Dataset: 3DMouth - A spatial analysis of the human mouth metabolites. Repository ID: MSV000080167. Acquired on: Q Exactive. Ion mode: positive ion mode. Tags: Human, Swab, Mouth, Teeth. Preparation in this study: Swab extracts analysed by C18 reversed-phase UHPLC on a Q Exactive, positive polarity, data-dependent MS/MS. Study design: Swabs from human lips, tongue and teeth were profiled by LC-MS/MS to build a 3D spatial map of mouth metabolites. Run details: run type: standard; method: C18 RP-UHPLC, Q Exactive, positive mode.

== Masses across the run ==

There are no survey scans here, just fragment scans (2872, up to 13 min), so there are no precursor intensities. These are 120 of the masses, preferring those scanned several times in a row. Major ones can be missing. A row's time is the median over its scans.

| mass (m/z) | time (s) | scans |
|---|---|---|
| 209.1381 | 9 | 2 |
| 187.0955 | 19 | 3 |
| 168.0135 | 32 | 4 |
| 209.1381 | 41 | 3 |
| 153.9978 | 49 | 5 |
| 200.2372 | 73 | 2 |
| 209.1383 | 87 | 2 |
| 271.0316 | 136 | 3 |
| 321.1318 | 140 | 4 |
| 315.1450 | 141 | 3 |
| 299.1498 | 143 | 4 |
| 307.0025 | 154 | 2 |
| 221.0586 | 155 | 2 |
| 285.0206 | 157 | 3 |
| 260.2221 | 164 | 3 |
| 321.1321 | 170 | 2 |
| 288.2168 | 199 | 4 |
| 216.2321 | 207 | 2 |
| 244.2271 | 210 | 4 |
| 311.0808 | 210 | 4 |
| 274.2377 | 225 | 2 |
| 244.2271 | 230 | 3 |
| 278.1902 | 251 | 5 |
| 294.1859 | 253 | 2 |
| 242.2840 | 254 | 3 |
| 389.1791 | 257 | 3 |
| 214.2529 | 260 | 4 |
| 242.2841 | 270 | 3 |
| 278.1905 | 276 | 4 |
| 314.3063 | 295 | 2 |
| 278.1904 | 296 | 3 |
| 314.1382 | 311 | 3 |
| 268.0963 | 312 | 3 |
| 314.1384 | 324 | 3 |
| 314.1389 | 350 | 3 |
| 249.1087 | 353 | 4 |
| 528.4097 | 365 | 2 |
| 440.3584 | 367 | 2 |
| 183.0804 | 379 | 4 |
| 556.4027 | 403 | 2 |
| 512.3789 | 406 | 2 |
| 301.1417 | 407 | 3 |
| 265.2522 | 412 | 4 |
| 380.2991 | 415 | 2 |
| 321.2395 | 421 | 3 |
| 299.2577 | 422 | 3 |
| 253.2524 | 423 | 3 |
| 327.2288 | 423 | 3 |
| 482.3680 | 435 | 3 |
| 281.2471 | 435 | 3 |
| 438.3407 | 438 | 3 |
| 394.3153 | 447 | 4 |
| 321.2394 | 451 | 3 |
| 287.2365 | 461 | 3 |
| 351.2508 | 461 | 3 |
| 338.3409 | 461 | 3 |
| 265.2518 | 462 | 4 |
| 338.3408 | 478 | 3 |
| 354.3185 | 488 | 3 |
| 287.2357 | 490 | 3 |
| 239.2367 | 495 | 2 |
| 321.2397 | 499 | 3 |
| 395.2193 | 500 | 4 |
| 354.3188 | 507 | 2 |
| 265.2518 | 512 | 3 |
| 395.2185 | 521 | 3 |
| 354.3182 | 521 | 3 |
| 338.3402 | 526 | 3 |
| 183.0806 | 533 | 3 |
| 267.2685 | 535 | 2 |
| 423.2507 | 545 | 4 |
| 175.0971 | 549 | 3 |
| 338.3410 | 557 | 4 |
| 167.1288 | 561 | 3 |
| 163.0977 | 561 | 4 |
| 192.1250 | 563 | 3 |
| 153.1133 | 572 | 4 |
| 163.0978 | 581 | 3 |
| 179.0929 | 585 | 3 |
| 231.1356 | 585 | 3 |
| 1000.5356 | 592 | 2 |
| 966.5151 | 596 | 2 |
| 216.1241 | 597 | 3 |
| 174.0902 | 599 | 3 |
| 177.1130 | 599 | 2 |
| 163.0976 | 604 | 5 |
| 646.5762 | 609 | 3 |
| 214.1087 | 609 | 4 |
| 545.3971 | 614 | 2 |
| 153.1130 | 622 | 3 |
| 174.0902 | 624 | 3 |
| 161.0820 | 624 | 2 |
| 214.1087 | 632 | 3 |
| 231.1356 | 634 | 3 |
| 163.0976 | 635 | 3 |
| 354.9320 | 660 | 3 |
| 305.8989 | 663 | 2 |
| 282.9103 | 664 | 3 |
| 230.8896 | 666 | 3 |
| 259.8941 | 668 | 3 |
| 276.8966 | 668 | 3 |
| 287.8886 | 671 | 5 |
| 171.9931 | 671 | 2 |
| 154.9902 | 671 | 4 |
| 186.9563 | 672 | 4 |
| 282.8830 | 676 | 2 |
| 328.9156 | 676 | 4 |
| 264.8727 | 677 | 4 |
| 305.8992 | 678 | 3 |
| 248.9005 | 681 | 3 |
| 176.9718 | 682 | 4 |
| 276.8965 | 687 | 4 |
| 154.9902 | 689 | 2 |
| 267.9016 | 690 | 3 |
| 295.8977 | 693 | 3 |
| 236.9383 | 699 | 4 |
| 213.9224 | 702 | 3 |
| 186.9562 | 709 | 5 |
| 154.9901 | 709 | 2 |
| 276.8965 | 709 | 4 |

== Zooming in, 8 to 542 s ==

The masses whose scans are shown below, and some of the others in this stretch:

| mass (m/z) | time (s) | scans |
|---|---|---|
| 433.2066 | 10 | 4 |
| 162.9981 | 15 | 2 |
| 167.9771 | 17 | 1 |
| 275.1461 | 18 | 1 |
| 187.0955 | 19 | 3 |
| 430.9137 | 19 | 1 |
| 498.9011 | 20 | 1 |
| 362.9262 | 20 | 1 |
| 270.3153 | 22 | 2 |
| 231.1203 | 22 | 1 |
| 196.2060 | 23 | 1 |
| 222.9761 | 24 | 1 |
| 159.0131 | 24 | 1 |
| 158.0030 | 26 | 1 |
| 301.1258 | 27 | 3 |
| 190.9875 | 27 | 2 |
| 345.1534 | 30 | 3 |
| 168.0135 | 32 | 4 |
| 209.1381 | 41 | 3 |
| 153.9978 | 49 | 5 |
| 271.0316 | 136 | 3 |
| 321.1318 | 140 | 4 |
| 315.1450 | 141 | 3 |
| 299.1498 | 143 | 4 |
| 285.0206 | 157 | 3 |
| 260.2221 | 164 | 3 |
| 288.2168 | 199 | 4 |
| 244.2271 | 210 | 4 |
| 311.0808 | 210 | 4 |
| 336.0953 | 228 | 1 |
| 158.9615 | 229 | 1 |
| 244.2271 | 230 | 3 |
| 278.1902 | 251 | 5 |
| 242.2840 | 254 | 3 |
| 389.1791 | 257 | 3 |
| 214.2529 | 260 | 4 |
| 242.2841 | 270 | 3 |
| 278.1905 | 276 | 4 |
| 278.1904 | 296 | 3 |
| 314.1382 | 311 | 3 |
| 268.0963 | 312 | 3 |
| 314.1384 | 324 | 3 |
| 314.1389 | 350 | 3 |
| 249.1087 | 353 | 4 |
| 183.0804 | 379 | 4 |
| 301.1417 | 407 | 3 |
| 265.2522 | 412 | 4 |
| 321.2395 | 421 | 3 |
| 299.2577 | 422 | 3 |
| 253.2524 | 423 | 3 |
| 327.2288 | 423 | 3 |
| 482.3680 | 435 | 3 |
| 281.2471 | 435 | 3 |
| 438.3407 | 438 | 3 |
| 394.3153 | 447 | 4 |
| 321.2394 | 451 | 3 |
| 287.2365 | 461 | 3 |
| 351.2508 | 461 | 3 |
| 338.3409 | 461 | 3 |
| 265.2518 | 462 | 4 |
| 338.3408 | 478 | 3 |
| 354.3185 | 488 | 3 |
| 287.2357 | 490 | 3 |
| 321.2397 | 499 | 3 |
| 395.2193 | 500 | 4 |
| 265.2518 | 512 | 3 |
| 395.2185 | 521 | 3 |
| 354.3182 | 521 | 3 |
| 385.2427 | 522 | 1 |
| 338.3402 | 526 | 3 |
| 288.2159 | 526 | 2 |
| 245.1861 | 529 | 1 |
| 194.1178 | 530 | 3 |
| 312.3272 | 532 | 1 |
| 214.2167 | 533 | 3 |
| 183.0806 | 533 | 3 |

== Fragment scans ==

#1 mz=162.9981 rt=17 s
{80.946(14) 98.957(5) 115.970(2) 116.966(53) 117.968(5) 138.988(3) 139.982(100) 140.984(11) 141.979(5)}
Reads as inorganic or metal-containing ion. Confidence 0.80.

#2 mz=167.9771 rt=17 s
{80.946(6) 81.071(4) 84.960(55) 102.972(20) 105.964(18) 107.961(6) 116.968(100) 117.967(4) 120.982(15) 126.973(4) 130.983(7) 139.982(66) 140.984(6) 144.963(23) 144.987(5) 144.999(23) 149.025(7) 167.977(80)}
Reads as inorganic or metal-containing ion. Confidence 0.80.

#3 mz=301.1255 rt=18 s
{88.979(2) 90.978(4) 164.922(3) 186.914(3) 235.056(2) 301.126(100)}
Best ion formula, uncertain: C12H22NaO7+. A better scan would help confirm this.

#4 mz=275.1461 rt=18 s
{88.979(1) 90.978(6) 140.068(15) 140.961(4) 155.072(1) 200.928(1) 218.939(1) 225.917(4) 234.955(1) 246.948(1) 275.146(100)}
Reads as inorganic or metal-containing ion. A better scan would help confirm this. Confidence 0.78.

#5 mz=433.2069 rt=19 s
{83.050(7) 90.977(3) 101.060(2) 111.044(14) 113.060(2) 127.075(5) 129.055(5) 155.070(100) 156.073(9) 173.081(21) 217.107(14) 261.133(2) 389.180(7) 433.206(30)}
[M+H]+ of C20H32O10; best candidate, uncertain: 1,4,7,14,17,20-hexaoxacyclohexacosane-8,13,21,26-tetrone, O=C1CCCCC(=O)OCCOCCOC(=O)CCCCC(=O)OCCOCCO1. Confidence 0.67. Likely class: Carboxylic acids and derivatives.
Annotated peaks:
m/z 83.050 C5H7O+
m/z 111.044 C6H7O2+
m/z 127.075 C7H11O2+
m/z 129.055 C6H9O3+
m/z 155.070 C8H11O3+
m/z 173.081 C8H13O4+
m/z 217.107 C10H17O5+
m/z 389.180 C18H29O9+ loss of C2H4O
m/z 433.206 precursor
Possible structures for C20H32O10 [M+H]+ (probability):
1,4,7,14,17,20-hexaoxacyclohexacosane-8,13,21,26-tetrone, O=C1CCCCC(=O)OCCOCCOC(=O)CCCCC(=O)OCCOCCO1 0.67
other 0.33

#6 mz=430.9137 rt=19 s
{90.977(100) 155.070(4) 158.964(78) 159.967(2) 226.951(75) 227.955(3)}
Reads as salt cluster ion. Confidence 0.80.

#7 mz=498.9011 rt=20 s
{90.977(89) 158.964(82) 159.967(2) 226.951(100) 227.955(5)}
Reads as salt cluster ion. Confidence 0.96.

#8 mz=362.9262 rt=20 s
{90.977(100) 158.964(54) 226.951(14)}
Reads as salt cluster ion. Confidence 0.94.

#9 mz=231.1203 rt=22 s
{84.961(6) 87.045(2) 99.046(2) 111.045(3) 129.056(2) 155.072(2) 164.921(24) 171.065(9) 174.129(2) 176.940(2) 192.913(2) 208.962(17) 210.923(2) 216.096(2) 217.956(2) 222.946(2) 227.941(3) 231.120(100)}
Best ion formula, uncertain: C9H20NaO5+. A better scan would help confirm this.

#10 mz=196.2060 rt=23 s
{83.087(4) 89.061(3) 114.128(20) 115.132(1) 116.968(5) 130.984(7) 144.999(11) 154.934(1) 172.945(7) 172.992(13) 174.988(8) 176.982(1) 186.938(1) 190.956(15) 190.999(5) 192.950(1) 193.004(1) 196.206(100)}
[M+H]+ of C13H25N, probably N,N-Dicyclohexylmethylamine, CN(C1CCCCC1)C1CCCCC1.

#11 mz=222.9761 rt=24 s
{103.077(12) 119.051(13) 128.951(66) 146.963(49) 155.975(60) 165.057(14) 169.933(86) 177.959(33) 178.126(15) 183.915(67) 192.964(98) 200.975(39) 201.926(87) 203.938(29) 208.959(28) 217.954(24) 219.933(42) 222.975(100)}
Reads as inorganic or metal-containing ion. Confidence 0.80.

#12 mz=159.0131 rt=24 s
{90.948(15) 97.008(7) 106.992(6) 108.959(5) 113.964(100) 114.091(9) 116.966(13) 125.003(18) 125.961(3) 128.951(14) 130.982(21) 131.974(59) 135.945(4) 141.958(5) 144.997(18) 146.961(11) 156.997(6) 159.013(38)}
Reads as inorganic or metal-containing ion. Confidence 0.80.

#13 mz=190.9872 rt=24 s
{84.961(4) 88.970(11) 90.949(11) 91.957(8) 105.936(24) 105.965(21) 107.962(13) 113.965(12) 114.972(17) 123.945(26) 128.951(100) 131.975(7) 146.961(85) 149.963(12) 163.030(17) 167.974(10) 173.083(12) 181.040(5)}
Reads as inorganic or metal-containing ion. Confidence 0.80.

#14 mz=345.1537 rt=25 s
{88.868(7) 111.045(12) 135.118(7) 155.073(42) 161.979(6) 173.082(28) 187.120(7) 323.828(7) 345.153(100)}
Best ion formula, uncertain: C14H26NaO8+. This ion alone may not settle the call. Confidence 0.84.
Annotated peaks:
m/z 111.045 C6H7O2+
m/z 135.118 C10H15+
m/z 155.073 C8H11O3+
m/z 173.082 C8H13O4+ loss of C6H13NaO4
m/z 345.153 precursor

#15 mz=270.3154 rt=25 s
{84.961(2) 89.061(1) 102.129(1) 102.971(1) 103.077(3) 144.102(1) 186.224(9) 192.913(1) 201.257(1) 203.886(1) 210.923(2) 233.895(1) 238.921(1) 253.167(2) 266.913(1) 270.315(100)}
Best ion formula, uncertain: C18H40N+.

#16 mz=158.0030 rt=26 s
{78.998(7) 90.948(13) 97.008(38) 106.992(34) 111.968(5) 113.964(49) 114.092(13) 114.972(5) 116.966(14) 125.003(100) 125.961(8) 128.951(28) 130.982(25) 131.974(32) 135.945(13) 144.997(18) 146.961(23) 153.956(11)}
Reads as inorganic or metal-containing ion. Confidence 0.80.

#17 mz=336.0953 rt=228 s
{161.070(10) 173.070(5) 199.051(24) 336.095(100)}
Likely formula C16H15N3O4 ([M+Na]+, ion C16H15N3NaO4+). Confidence 0.83.

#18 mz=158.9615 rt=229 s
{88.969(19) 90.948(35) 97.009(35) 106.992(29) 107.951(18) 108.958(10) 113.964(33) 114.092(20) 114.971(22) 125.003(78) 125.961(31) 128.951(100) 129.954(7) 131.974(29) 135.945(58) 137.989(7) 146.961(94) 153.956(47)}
Reads as salt cluster ion. Confidence 0.80.

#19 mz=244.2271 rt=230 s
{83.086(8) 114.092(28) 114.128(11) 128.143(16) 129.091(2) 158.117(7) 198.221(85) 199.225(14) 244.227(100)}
Likely formula C14H29NO2 ([M+H]+, ion C14H30NO2+). Confidence 0.92. Likely class: Carboxylic acids and derivatives. A better scan would help confirm this.
Annotated peaks:
m/z 83.086 C6H11+ loss of C8H19NO2
m/z 114.092 C6H12NO+ loss of C8H18O
m/z 114.128 C7H16N+ loss of C7H14O2
m/z 128.143 C8H18N+ loss of C6H12O2
m/z 158.117 C8H16NO2+ loss of C6H14
m/z 198.221 C13H28N+ loss of CH2O2
m/z 244.227 precursor

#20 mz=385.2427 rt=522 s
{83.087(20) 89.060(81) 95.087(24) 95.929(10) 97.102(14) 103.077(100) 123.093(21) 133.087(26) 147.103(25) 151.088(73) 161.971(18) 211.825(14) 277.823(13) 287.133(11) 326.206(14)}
[M+H]+ of C17H36O9; best candidate, uncertain: COCCOCCOCCOCCOCCOCCOCCOCCO. A better scan would help confirm this. Confidence 0.60.
Annotated peaks:
m/z 83.087 C6H11+
m/z 89.060 C4H9O2+
m/z 95.087 C7H11+
m/z 97.102 C7H13+
m/z 103.077 C5H11O2+
m/z 133.087 C6H13O3+
m/z 147.103 C7H15O3+
m/z 287.133 C10H23O9+ loss of C7H14
Possible structures for C17H36O9 [M+H]+ (probability):
COCCOCCOCCOCCOCCOCCOCCOCCO 0.60
other 0.40

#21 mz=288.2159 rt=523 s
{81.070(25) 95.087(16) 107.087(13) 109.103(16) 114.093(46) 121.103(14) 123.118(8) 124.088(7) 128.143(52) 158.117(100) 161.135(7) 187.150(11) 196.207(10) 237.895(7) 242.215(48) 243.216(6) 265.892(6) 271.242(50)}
Best ion formula, uncertain: C15H30NO4+. Confidence 0.50.
Annotated peaks:
m/z 81.070 C6H9+
m/z 95.087 C7H11+ loss of C8H19NO4
m/z 107.087 C8H11+
m/z 109.103 C8H13+ loss of C7H17NO4
m/z 114.093 C6H12NO+ loss of C9H18O3
m/z 121.103 C9H13+
m/z 123.118 C9H15+ loss of C6H15NO4
m/z 128.143 C8H18N+ loss of C7H12O4
m/z 158.117 C8H16NO2+ loss of C7H14O2
m/z 161.135 C12H17+
m/z 187.150 C14H19+
m/z 196.207 C13H26N+ loss of C2H4O4

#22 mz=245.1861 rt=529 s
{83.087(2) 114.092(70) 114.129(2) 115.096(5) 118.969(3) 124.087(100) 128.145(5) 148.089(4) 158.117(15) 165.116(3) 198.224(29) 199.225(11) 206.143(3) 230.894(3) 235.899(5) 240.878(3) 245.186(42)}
Small ions: 128.145 C8H18N+. Ranked ion formulas (unconfirmed): C12H25N2O3+ 0.23. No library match.

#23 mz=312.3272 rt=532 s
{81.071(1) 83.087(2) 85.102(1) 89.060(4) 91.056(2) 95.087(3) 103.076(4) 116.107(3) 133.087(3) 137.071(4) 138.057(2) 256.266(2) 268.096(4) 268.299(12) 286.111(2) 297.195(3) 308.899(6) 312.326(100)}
Likely formula C20H41NO ([M+H]+, ion C20H42NO+).

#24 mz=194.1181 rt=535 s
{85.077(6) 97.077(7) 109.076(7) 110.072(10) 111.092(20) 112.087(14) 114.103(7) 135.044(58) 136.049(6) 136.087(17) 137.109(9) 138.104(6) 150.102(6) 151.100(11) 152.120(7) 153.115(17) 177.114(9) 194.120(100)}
Best ion formula, uncertain: C11H16NO2+. Confidence 0.64.
Annotated peaks:
m/z 135.044 C8H7O2+ loss of C3H9N
m/z 194.120 precursor

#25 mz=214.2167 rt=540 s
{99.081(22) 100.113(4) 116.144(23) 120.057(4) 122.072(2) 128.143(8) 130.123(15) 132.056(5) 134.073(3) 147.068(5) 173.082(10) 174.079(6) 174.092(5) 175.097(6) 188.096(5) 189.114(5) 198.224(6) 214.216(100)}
Likely formula C13H27NO ([M+H]+, ion C13H28NO+). A better scan would help confirm this. Confidence 0.87.
Annotated peaks:
m/z 99.081 C6H11O+ loss of C7H17N
m/z 100.113 C6H14N+ loss of C7H14O
m/z 116.144 C7H18N+ loss of C6H10O
m/z 128.143 C8H18N+ loss of C5H10O
m/z 130.123 C7H16NO+ loss of C6H12
m/z 214.216 precursor

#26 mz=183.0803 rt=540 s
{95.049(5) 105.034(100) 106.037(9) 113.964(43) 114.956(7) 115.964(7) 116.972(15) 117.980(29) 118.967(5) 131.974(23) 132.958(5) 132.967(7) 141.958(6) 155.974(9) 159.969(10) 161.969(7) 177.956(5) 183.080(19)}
Best ion formula, uncertain: C11H12NaO+. This ion alone may not settle the call.

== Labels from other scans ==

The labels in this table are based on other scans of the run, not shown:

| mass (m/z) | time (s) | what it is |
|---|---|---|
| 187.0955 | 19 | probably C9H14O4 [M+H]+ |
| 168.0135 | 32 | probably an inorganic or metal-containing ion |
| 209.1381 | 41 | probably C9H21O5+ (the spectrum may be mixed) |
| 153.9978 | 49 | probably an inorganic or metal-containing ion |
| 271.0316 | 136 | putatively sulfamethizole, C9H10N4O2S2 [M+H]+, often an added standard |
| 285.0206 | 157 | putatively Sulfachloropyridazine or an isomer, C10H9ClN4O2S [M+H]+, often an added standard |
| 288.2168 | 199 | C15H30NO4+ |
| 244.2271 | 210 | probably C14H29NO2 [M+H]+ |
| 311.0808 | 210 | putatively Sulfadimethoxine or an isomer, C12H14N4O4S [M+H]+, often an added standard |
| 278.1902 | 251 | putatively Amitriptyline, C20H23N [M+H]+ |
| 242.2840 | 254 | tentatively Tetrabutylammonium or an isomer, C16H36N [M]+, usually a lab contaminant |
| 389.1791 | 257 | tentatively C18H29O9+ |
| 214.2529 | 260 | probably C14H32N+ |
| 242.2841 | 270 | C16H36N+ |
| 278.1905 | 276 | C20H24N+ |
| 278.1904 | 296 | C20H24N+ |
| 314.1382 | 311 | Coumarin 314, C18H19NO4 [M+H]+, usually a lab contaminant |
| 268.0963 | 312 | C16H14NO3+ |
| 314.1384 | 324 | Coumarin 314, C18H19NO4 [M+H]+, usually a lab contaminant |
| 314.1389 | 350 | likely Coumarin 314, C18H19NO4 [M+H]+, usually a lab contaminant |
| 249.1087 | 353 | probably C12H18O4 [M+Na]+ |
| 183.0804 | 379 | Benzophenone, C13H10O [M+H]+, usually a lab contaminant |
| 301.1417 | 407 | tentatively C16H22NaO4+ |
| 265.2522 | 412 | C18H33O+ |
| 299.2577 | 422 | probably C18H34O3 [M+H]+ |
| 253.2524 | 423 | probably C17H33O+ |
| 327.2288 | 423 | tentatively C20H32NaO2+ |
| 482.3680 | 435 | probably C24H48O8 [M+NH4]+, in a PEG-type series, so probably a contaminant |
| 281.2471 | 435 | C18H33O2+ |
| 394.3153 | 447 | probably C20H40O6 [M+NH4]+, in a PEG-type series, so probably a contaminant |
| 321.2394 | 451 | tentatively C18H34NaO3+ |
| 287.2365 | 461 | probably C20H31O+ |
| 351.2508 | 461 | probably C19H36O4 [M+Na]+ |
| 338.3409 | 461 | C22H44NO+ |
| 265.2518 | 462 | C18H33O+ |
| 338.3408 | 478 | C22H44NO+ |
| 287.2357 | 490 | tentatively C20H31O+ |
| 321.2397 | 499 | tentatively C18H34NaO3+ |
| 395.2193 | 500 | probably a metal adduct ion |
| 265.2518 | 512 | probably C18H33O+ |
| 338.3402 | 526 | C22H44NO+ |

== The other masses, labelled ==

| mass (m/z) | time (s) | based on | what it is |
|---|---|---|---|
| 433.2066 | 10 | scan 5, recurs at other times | tentatively 1,4,7,14,17,20-hexaoxacyclohexacosane-8,13,21,26-tetrone, C20H32O10 [M+H]+, usually a lab contaminant (perhaps background, or a peak's tail) |
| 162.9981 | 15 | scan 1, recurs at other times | probably an inorganic or metal-containing ion (perhaps background, or a peak's tail) |
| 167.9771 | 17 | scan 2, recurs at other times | probably an inorganic or metal-containing ion (perhaps background, or a peak's tail) |
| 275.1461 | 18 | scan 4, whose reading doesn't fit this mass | unlabelled |
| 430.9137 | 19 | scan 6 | probably a salt cluster ion |
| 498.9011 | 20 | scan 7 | probably a salt cluster ion |
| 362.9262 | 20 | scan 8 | probably a salt cluster ion |
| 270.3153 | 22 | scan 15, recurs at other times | tentatively C18H40N+ (perhaps background, or a peak's tail) |
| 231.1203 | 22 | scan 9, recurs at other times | tentatively C9H20NaO5+ (perhaps background, or a peak's tail) |
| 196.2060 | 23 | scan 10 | likely N,N-Dicyclohexylmethylamine, C13H25N [M+H]+, usually a lab contaminant |
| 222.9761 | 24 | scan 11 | probably an inorganic or metal-containing ion |
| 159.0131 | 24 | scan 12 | probably an inorganic or metal-containing ion |
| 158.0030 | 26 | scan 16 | probably an inorganic or metal-containing ion |
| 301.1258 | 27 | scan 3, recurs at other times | tentatively C12H22NaO7+ (perhaps background, or a peak's tail) |
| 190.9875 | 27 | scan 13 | probably an inorganic or metal-containing ion |
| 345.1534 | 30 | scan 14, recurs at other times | tentatively C14H26NaO8+ (perhaps background, or a peak's tail) |
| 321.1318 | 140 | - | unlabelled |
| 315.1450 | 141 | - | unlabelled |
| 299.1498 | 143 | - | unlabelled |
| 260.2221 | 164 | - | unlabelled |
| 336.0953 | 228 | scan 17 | probably C16H15N3O4 [M+Na]+ |
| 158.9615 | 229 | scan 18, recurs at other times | probably a salt cluster ion (perhaps background, or a peak's tail) |
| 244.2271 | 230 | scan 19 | probably C14H29NO2 [M+H]+ |
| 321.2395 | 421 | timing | probably [M+Na]+ of the molecule that gives 299.2577 (C18H34O3) |
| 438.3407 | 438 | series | likely a PEG-type polymer or detergent, one of a series 44.026 Da apart in neutral mass |
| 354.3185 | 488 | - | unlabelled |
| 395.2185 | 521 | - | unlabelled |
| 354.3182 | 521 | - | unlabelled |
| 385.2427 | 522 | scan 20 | tentatively COCCOCCOCCOCCOCCOCCOCCOCCO, C17H36O9 [M+H]+, usually a lab contaminant |
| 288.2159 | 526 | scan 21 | tentatively C15H30NO4+ |
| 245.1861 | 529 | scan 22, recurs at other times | unlabelled (perhaps background, or a peak's tail) |
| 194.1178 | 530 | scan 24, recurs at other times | tentatively C11H16NO2+ (perhaps background, or a peak's tail) |
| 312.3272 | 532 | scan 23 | probably C20H41NO [M+H]+ |
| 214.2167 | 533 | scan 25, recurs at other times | probably C13H27NO [M+H]+ (perhaps background, or a peak's tail) |
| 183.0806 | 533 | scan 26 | tentatively C11H12NaO+ |

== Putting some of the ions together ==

- At 422 s, 2 masses probably come from one molecule, C18H34O3: 299.2577 [M+H]+ and 321.2395 [M+Na]+.